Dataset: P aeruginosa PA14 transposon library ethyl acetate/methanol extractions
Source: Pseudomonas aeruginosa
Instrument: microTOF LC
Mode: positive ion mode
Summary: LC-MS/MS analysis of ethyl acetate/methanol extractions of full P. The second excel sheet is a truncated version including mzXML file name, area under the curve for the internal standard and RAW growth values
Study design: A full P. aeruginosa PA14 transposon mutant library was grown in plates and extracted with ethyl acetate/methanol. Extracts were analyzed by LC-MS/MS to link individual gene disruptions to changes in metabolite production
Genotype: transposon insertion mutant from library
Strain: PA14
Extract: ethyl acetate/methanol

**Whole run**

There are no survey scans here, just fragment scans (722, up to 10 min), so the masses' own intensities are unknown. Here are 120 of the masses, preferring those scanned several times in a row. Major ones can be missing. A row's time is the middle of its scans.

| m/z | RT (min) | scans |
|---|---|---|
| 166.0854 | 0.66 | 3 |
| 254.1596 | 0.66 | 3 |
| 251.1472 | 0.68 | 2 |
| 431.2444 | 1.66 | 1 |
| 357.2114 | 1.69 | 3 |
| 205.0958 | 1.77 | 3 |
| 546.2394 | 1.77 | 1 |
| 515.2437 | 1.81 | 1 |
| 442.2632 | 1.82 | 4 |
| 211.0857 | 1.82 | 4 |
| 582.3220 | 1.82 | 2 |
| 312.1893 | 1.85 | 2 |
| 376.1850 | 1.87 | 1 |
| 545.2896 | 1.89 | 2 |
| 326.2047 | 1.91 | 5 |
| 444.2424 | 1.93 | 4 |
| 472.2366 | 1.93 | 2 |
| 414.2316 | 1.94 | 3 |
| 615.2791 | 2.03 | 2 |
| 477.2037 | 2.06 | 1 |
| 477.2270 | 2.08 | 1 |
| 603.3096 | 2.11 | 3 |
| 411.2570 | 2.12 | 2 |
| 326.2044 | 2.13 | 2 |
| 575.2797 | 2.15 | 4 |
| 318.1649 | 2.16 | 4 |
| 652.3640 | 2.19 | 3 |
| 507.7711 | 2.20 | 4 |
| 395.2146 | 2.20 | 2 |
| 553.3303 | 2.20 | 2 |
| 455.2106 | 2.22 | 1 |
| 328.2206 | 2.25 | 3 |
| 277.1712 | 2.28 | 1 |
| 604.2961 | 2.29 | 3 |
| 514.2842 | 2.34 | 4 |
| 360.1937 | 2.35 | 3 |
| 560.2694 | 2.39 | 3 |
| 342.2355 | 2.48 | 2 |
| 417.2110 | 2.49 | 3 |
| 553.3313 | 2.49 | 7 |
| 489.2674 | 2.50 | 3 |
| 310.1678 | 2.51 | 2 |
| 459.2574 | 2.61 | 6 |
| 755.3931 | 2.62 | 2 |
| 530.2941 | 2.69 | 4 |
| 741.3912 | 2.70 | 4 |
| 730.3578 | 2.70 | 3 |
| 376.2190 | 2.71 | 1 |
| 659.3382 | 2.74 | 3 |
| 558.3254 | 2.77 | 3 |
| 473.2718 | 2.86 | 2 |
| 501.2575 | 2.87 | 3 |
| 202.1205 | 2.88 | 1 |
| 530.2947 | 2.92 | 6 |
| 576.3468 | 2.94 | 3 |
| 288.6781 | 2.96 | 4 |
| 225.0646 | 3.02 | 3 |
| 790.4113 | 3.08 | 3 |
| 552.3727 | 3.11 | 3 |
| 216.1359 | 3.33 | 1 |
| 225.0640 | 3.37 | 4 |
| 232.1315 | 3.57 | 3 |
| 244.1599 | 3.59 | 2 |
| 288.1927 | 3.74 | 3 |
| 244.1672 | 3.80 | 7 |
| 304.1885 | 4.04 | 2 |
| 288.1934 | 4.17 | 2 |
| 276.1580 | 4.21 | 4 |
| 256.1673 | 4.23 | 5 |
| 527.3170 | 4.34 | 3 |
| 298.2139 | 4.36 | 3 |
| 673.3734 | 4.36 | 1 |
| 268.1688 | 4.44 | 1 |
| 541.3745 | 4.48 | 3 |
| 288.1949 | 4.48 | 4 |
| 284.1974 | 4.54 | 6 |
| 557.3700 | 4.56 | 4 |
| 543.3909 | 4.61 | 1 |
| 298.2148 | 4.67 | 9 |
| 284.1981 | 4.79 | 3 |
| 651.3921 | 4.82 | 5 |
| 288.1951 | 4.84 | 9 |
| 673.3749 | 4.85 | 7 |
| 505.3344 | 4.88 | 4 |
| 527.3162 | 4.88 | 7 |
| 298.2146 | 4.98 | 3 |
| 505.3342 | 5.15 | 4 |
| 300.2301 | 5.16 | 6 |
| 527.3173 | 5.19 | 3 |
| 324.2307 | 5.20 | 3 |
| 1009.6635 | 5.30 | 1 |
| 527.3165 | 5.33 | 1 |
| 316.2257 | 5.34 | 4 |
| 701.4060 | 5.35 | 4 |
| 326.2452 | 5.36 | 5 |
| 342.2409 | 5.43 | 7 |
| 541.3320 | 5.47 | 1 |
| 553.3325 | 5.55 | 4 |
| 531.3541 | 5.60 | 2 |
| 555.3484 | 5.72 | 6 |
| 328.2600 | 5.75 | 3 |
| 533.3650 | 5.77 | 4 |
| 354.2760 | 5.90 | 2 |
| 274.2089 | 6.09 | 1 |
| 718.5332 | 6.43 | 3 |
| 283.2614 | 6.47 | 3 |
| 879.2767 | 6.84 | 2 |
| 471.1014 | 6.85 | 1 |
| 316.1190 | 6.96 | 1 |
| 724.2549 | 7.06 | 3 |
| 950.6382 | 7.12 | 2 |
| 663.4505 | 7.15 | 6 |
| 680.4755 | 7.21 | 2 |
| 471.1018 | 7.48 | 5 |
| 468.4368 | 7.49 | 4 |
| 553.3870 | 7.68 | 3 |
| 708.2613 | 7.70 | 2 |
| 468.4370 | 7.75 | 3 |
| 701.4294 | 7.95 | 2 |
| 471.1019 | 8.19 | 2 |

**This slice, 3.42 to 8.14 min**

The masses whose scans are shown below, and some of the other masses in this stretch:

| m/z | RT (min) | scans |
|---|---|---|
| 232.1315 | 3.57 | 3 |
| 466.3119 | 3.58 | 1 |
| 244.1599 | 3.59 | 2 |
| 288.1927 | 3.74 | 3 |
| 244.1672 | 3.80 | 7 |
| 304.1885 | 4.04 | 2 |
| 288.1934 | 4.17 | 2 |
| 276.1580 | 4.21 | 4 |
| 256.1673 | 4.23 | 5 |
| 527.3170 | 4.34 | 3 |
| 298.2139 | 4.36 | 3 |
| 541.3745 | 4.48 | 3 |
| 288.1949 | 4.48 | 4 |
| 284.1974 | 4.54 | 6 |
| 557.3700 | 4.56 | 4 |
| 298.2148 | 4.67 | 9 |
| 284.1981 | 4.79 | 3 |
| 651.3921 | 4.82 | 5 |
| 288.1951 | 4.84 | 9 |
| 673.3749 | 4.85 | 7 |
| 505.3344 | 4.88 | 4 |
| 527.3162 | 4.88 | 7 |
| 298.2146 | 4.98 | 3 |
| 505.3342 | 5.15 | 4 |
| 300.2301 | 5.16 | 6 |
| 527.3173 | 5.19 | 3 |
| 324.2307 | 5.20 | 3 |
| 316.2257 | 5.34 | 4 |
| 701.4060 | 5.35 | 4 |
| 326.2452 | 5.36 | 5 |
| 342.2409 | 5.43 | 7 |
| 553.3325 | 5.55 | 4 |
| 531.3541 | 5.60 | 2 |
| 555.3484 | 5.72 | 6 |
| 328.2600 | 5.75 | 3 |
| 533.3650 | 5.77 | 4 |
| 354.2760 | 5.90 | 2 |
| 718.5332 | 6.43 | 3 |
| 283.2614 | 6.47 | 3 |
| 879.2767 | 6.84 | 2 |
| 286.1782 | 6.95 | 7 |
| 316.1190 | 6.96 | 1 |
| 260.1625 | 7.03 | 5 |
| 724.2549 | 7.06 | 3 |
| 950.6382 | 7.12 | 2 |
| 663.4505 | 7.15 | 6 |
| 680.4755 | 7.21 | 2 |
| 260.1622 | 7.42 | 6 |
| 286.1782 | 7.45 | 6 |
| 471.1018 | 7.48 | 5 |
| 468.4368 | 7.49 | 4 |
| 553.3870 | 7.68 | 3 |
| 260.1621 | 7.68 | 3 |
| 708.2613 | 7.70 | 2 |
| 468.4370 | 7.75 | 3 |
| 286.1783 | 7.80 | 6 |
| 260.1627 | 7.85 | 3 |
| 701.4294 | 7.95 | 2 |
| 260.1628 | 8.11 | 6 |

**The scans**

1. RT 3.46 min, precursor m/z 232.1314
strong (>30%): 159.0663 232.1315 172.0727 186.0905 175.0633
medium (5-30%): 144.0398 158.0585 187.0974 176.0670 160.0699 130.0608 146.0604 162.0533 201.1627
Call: Ion C14H18NO2+, likely [M+H]+ of C14H17NO2; structure open.
Peaks:
232.1315 = precursor
186.0905 = C12H12NO+ (C2H6O lost)
162.0533 = C9H8NO2+ (C5H10 lost)
158.0585 = C10H8NO+ (C4H10O lost)
146.0604 = C9H8NO+ (C5H10O lost)

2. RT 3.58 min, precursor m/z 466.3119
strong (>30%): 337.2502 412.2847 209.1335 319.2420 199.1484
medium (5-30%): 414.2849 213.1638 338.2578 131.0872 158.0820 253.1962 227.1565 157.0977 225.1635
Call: Likely glycocholic acid, CC(CCC(=O)NCC(=O)O)C1CCC2C3C(O)CC4CC(O)CCC4(C)C3CC(O)C12C or a close isomer (C26H43NO6, [M+H]+). Likely class: Steroids and steroid derivatives.
Peaks:
414.2849 = C22H40NO6+ (C4H4 lost)
412.2847 = C26H38NO3+ (3 H2O lost)
337.2502 = C24H33O+
319.2420 = C24H31+
253.1962 = C19H25+
225.1635 = C17H21+
213.1638 = C16H21+
209.1335 = C16H17+
199.1484 = C15H19+
158.0820 = C7H12NO3+
131.0872 = C10H11+

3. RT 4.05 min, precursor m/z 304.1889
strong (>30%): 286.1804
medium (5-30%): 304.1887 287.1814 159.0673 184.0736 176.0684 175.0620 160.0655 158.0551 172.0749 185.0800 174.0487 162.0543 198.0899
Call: Ion formula probably C18H26NO3+. A better scan would help confirm this.
Peaks:
304.1887 = precursor
286.1804 = C18H24NO2+ (H2O lost)
172.0749 = C11H10NO+ (C7H16O2 lost)
162.0543 = C9H8NO2+ (C9H18O lost)

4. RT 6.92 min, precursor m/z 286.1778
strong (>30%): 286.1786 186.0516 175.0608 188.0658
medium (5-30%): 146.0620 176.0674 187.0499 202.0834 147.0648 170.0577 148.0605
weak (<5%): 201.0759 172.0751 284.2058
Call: Likely calcium adduct ion: CaC15H29NNa+.

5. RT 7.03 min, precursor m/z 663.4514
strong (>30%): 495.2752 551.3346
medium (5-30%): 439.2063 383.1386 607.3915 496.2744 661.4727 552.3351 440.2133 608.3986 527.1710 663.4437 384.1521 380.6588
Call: The ion is C42H64O4P+. Likely class: Organic phosphoric acids and derivatives. A better scan would help confirm this.
Peaks:
607.3915 = C38H56O4P+ (C4H8 lost)
551.3346 = C34H48O4P+ (C8H16 lost)
439.2063 = C26H32O4P+
383.1386 = C22H24O4P+

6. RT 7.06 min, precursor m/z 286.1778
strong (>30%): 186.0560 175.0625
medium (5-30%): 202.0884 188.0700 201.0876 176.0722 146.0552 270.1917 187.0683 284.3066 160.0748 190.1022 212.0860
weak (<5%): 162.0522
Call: Ion C18H24NO2+, likely [M+H]+ of C18H23NO2; structure open. Likely class: Quinolines and derivatives.
Peaks:
202.0884 = C12H12NO2+ (C6H12 lost)
188.0700 = C11H10NO2+ (C7H14 lost)
186.0560 = C11H8NO2+ (C7H16 lost)
176.0722 = C10H10NO2+ (C8H14 lost)
160.0748 = C10H10NO+ (C8H14O lost)

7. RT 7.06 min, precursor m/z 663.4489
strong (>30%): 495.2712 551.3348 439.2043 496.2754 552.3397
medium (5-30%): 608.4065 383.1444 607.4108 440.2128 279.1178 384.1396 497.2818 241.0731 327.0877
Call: Tentatively Tris(2,4-di-tert-butylphenyl)phosphate, CC(C)(C)c1ccc(OP(=O)(Oc2ccc(C(C)(C)C)cc2C(C)(C)C)Oc2ccc(C(C)(C)C)cc2C(C)(C)C)c(C(C)(C)C)c1 or a related isomer (C42H63O4P, [M+H]+). A better scan would help confirm this.
Possible structures for C42H63O4P [M+H]+ (probability):
Tris(2,4-di-tert-butylphenyl)phosphate, CC(C)(C)c1ccc(OP(=O)(Oc2ccc(C(C)(C)C)cc2C(C)(C)C)Oc2ccc(C(C)(C)C)cc2C(C)(C)C)c(C(C)(C)C)c1 (0.42)
tris(2,6-ditert-butylphenyl) phosphate, CC(C)(C)c1cccc(C(C)(C)C)c1OP(=O)(Oc1c(C(C)(C)C)cccc1C(C)(C)C)Oc1c(C(C)(C)C)cccc1C(C)(C)C (0.04)
not listed (0.54)
Peaks:
551.3348 = C34H48O4P+ (C8H16 lost)
497.2818 = C30H42O4P+ (C12H22 lost)
495.2712 = C30H40O4P+ (C12H24 lost)
439.2043 = C26H32O4P+
383.1444 = C22H24O4P+
279.1178 = C22H15+

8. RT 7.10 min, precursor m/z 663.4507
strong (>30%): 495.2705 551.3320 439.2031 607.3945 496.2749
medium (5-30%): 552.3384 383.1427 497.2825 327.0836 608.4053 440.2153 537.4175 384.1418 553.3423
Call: Likely Tris(2,4-di-tert-butylphenyl)phosphate, CC(C)(C)c1ccc(OP(=O)(Oc2ccc(C(C)(C)C)cc2C(C)(C)C)Oc2ccc(C(C)(C)C)cc2C(C)(C)C)c(C(C)(C)C)c1 (C42H63O4P, [M+H]+). Likely class: Organic phosphoric acids and derivatives.
Possible structures for C42H63O4P [M+H]+ (probability):
Tris(2,4-di-tert-butylphenyl)phosphate, CC(C)(C)c1ccc(OP(=O)(Oc2ccc(C(C)(C)C)cc2C(C)(C)C)Oc2ccc(C(C)(C)C)cc2C(C)(C)C)c(C(C)(C)C)c1 (0.81)
not listed (0.19)
Peaks:
607.3945 = C38H56O4P+ (C4H8 lost)
551.3320 = C34H48O4P+ (C8H16 lost)
497.2825 = C30H42O4P+ (C12H22 lost)
495.2705 = C30H40O4P+ (C12H24 lost)
439.2031 = C26H32O4P+
383.1427 = C22H24O4P+

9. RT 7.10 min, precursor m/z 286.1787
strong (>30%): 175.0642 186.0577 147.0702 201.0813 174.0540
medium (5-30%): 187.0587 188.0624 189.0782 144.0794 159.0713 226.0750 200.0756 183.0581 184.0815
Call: Ion C18H24NO2+, likely [M+H]+ of C18H23NO2; structure open.

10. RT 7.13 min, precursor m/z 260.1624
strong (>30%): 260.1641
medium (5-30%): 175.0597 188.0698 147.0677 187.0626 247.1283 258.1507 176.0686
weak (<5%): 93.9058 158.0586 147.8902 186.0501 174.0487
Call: [M+H]+ of C16H21NO2; best candidate, uncertain: 2-heptyl-3-hydroxy-4(1H)-Quinolone, CCCCCCCc1nc2ccccc2c(O)c1O.

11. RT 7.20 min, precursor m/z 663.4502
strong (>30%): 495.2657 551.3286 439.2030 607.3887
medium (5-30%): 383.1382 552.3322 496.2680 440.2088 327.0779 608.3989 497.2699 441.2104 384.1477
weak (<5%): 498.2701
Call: Likely Tris(2,4-di-tert-butylphenyl)phosphate, CC(C)(C)c1ccc(OP(=O)(Oc2ccc(C(C)(C)C)cc2C(C)(C)C)Oc2ccc(C(C)(C)C)cc2C(C)(C)C)c(C(C)(C)C)c1 (C42H63O4P, [M+H]+). Likely class: Organic phosphoric acids and derivatives.
Possible structures for C42H63O4P [M+H]+ (probability):
Tris(2,4-di-tert-butylphenyl)phosphate, CC(C)(C)c1ccc(OP(=O)(Oc2ccc(C(C)(C)C)cc2C(C)(C)C)Oc2ccc(C(C)(C)C)cc2C(C)(C)C)c(C(C)(C)C)c1 (0.84)
not listed (0.16)
Peaks:
607.3887 = C38H56O4P+ (C4H8 lost)
551.3286 = C34H48O4P+ (C8H16 lost)
495.2657 = C30H40O4P+ (C12H24 lost)
439.2030 = C26H32O4P+
383.1382 = C22H24O4P+

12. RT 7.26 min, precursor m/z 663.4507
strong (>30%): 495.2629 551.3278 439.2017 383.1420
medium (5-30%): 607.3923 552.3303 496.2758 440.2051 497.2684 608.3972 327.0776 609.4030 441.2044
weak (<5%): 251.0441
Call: Likely Tris(2,4-di-tert-butylphenyl)phosphate, CC(C)(C)c1ccc(OP(=O)(Oc2ccc(C(C)(C)C)cc2C(C)(C)C)Oc2ccc(C(C)(C)C)cc2C(C)(C)C)c(C(C)(C)C)c1 (C42H63O4P, [M+H]+). Likely class: Organic phosphoric acids and derivatives.
Possible structures for C42H63O4P [M+H]+ (probability):
Tris(2,4-di-tert-butylphenyl)phosphate, CC(C)(C)c1ccc(OP(=O)(Oc2ccc(C(C)(C)C)cc2C(C)(C)C)Oc2ccc(C(C)(C)C)cc2C(C)(C)C)c(C(C)(C)C)c1 (0.83)
not listed (0.17)
Peaks:
609.4030 = C38H58O4P+ (C4H6 lost)
607.3923 = C38H56O4P+ (C4H8 lost)
551.3278 = C34H48O4P+ (C8H16 lost)
495.2629 = C30H40O4P+ (C12H24 lost)
439.2017 = C26H32O4P+
383.1420 = C22H24O4P+
251.0441 = C12H12O4P+

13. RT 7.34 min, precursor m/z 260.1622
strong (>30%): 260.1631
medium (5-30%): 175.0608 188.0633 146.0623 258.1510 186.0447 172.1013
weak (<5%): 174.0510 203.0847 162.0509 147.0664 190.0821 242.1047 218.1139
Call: Ion formula probably C16H22NO2+.

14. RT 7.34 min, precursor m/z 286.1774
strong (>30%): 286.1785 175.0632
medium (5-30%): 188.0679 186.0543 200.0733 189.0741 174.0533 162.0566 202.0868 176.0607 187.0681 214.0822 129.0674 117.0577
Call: Ion C18H24NO2+, likely [M+H]+ of C18H23NO2; structure open. Likely class: Quinolines and derivatives.
Possible structures for C18H23NO2 [M+H]+ (probability):
1-hydroxy-2-(non-1-en-1-yl)quinolin-4-one, CCCCCCCC=Cc1cc(=O)c2ccccc2n1O (0.31)
CCCCCCCC=Cc1[nH]c2ccccc2c(=O)c1O (in silico) (0.12)
not listed (0.57)
Peaks:
286.1785 = precursor
202.0868 = C12H12NO2+ (C6H12 lost)
186.0543 = C11H8NO2+ (C7H16 lost)
174.0533 = C10H8NO2+ (C8H16 lost)
162.0566 = C9H8NO2+ (C9H16 lost)

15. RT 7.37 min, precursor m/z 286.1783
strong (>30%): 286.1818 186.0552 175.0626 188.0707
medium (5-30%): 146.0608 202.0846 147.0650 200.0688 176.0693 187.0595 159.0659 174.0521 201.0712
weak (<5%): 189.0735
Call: Likely calcium adduct ion: CaC15H29NNa+.

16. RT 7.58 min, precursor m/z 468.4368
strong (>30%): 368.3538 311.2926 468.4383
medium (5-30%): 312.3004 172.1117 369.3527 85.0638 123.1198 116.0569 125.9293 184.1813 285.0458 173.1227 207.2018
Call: Likely CCCCCCCCCCCCCCCCCC(=O)OCCN1C(C)(C)CC(O)CC1(C)C or a close isomer (C29H57NO3, [M+H]+). Likely class: Fatty Acyls.
Peaks:
468.4383 = precursor
369.3527 = C27H45+
368.3538 = C23H46NO2+ (C6H12O lost)
311.2926 = C20H39O2+ (C9H19NO lost)
85.0638 = C5H9O+

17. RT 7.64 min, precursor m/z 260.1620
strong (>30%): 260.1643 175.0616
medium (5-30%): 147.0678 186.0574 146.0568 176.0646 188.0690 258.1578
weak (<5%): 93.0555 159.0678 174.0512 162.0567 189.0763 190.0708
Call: Ion C16H22NO2+, likely [M+H]+ of C16H21NO2; structure open.
Possible structures for C16H21NO2 [M+H]+ (probability):
2-heptyl-3-hydroxy-4(1H)-Quinolone, CCCCCCCc1nc2ccccc2c(O)c1O (0.17)
not listed (0.83)
Peaks:
188.0690 = C11H10NO2+ (C5H12 lost)
162.0567 = C9H8NO2+ (C7H14 lost)

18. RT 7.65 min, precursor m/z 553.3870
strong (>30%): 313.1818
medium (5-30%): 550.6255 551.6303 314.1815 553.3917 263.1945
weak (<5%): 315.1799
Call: Ion formula probably C30H58NaO5S+.
Possible structures for C30H58O5S [M+Na]+ (probability):
Didodecyl 3,3'-sulphinylbispropionate, CCCCCCCCCCCCOC(=O)CC[S+]([O-])CCC(=O)OCCCCCCCCCCCC (0.37)
not listed (0.63)

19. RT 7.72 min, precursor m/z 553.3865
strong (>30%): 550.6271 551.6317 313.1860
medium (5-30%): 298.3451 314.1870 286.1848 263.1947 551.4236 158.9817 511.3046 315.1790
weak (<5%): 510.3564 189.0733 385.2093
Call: Ion formula probably C30H58NaO5S+. Some main peaks are unassigned, so the spectrum may be mixed.

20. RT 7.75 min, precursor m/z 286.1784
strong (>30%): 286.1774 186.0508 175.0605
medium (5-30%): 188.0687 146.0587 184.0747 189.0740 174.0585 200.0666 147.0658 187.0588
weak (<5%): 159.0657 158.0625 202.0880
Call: Ion C18H24NO2+, likely [M+H]+ of C18H23NO2; structure open.

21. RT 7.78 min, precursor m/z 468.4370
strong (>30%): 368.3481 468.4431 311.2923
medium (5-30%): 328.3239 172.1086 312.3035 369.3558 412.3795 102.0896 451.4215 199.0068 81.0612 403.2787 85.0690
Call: Likely CCCCCCCCCCCCCCCCCC(=O)OCCN1C(C)(C)CC(O)CC1(C)C or a close isomer (C29H57NO3, [M+H]+). Likely class: Fatty Acyls.
Peaks:
468.4431 = precursor
412.3795 = C25H50NO3+ (C4H8 lost)
369.3558 = C27H45+
368.3481 = C23H46NO2+ (C6H12O lost)
328.3239 = C20H42NO2+ (C9H16O lost)
311.2923 = C20H39O2+ (C9H19NO lost)
102.0896 = C5H12NO+

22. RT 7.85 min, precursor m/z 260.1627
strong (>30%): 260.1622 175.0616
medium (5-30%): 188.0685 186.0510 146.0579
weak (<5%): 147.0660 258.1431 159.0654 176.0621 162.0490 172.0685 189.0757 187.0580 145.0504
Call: Ion C16H22NO2+, likely [M+H]+ of C16H21NO2; structure open. A better scan would help confirm this.
Possible structures for C16H21NO2 [M+H]+ (probability):
2-heptyl-3-hydroxy-4(1H)-Quinolone, CCCCCCCc1nc2ccccc2c(O)c1O (0.20)
not listed (0.80)
Peaks:
260.1622 = precursor
188.0685 = C11H10NO2+ (C5H12 lost)

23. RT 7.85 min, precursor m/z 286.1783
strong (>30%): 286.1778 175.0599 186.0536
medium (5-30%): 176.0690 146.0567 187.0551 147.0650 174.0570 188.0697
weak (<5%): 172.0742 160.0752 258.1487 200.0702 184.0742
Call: Ion C18H24NO2+, likely [M+H]+ of C18H23NO2; structure open.

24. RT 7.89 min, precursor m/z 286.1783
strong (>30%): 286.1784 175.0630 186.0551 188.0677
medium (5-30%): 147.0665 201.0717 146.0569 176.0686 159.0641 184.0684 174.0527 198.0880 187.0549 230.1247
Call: Ion formula probably C18H24NO2+.
Possible structures for C18H23NO2 [M+H]+ (probability):
1-hydroxy-2-(non-1-en-1-yl)quinolin-4-one, CCCCCCCC=Cc1cc(=O)c2ccccc2n1O (0.12)
3-(3-cyclohexylpropyl)-4-hydroxy-1H-quinolin-2-one, O=c1[nH]c2ccccc2c(O)c1CCCC1CCCCC1 (0.03)
not listed (0.85)
Peaks:
286.1784 = precursor
186.0551 = C11H8NO2+ (C7H16 lost)

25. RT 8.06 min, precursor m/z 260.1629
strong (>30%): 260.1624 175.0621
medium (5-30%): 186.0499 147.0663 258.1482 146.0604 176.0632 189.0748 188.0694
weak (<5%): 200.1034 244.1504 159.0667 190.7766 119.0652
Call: Ion C16H22NO2+, likely [M+H]+ of C16H21NO2; structure open.
Possible structures for C16H21NO2 [M+H]+ (probability):
2-heptyl-3-hydroxy-4(1H)-Quinolone, CCCCCCCc1nc2ccccc2c(O)c1O (0.38)
not listed (0.62)
Peaks:
260.1624 = precursor
188.0694 = C11H10NO2+ (C5H12 lost)
146.0604 = C9H8NO+ (C7H14O lost)

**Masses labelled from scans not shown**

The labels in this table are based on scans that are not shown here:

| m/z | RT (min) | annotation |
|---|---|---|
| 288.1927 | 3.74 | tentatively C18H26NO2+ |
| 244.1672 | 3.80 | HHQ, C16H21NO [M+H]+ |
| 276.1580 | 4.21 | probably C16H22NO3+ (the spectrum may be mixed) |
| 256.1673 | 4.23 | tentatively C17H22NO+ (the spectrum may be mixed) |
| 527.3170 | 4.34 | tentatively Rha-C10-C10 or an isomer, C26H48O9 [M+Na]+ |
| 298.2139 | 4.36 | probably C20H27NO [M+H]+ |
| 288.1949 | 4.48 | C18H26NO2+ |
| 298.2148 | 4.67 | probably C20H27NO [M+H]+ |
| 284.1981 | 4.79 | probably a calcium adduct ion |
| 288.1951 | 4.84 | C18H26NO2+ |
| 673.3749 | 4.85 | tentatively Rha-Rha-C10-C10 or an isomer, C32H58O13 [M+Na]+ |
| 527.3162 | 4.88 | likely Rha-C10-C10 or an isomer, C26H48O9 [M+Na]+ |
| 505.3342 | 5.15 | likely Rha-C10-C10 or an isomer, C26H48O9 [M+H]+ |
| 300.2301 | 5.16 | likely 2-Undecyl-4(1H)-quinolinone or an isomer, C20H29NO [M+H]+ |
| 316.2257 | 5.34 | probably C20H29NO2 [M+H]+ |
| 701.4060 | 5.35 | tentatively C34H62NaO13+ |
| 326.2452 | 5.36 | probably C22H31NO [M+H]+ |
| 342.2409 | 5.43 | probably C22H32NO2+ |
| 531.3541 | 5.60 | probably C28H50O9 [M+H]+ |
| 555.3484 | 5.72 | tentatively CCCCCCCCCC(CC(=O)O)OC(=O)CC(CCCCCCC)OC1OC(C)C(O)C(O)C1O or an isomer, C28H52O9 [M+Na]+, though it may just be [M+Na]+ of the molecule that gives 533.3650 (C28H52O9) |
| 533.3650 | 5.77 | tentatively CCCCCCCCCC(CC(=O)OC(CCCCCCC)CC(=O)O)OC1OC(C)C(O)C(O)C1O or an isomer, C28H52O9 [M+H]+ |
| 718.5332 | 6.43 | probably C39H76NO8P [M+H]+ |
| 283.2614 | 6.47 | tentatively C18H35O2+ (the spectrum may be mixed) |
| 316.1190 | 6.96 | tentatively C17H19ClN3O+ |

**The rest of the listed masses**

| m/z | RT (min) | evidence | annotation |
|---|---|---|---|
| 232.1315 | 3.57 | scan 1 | probably C14H17NO2 [M+H]+ |
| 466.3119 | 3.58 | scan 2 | likely glycocholic acid or an isomer, C26H43NO6 [M+H]+ |
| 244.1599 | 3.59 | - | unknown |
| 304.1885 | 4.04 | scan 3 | tentatively C18H26NO3+ |
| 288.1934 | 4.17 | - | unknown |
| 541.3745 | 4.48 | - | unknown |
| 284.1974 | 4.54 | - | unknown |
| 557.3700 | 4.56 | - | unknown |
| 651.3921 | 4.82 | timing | probably [M+H]+ of the molecule that gives 673.3749 (tentatively Rha-Rha-C10-C10 or an isomer) |
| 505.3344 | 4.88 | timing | probably [M+H]+ of the molecule that gives 527.3162 (likely Rha-C10-C10 or an isomer) |
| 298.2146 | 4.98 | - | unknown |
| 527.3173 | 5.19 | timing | probably [M+Na]+ of the molecule that gives 505.3342 (likely Rha-C10-C10 or an isomer) |
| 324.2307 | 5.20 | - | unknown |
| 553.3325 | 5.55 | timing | probably [M+Na]+ of the molecule that gives 531.3541 (C28H50O9) |
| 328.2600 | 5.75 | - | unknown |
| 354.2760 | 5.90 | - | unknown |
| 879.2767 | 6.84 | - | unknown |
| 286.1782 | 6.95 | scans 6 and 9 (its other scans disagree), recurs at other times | probably C18H23NO2 [M+H]+ (perhaps background, or a peak's tail) |
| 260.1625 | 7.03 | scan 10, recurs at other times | tentatively 2-heptyl-3-hydroxy-4(1H)-Quinolone, C16H21NO2 [M+H]+ (perhaps background, or a peak's tail) |
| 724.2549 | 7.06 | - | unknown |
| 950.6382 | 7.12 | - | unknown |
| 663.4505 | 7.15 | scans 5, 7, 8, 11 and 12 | likely Tris(2,4-di-tert-butylphenyl)phosphate, C42H63O4P [M+H]+, usually a lab contaminant |
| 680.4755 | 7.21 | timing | probably [M+NH4]+ of the molecule that gives 663.4505 (likely Tris(2,4-di-tert-butylphenyl)phosphate), usually a lab contaminant |
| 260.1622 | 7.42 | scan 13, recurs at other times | tentatively C16H22NO2+ (perhaps background, or a peak's tail) |
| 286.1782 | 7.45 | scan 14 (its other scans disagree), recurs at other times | probably C18H23NO2 [M+H]+ (perhaps background, or a peak's tail) |
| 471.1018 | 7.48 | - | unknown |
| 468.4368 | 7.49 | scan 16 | likely CCCCCCCCCCCCCCCCCC(=O)OCCN1C(C)(C)CC(O)CC1(C)C or an isomer, C29H57NO3 [M+H]+, usually a lab contaminant |
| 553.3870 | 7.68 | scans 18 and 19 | tentatively C30H58NaO5S+ |
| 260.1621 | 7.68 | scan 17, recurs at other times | probably C16H21NO2 [M+H]+ (perhaps background, or a peak's tail) |
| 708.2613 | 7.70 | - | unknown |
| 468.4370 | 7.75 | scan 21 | likely CCCCCCCCCCCCCCCCCC(=O)OCCN1C(C)(C)CC(O)CC1(C)C or an isomer, C29H57NO3 [M+H]+, usually a lab contaminant |
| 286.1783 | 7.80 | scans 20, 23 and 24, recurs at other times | probably C18H23NO2 [M+H]+ (perhaps background, or a peak's tail) |
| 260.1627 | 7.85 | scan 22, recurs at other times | probably C16H21NO2 [M+H]+ (perhaps background, or a peak's tail) |
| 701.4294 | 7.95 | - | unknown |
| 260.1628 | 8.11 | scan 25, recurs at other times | probably C16H21NO2 [M+H]+ (perhaps background, or a peak's tail) |

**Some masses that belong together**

- At 4.85 min, 2 masses probably come from one molecule, tentatively Rha-Rha-C10-C10 or an isomer (C32H58O13): 673.3749 [M+Na]+ and 651.3921 [M+H]+.
- At 4.88 min, 2 masses probably come from one molecule, likely Rha-C10-C10 or an isomer (C26H48O9): 527.3162 [M+Na]+ and 505.3344 [M+H]+.
- At 5.15 min, 2 masses probably come from one molecule, likely Rha-C10-C10 or an isomer (C26H48O9): 505.3342 [M+H]+ and 527.3173 [M+Na]+.
- At 5.60 min, 2 masses probably come from one molecule, C28H50O9: 531.3541 [M+H]+ and 553.3325 [M+Na]+.
- At 7.15 min, 2 masses probably come from one molecule, likely Tris(2,4-di-tert-butylphenyl)phosphate (C42H63O4P), usually a lab contaminant: 663.4505 [M+H]+ and 680.4755 [M+NH4]+.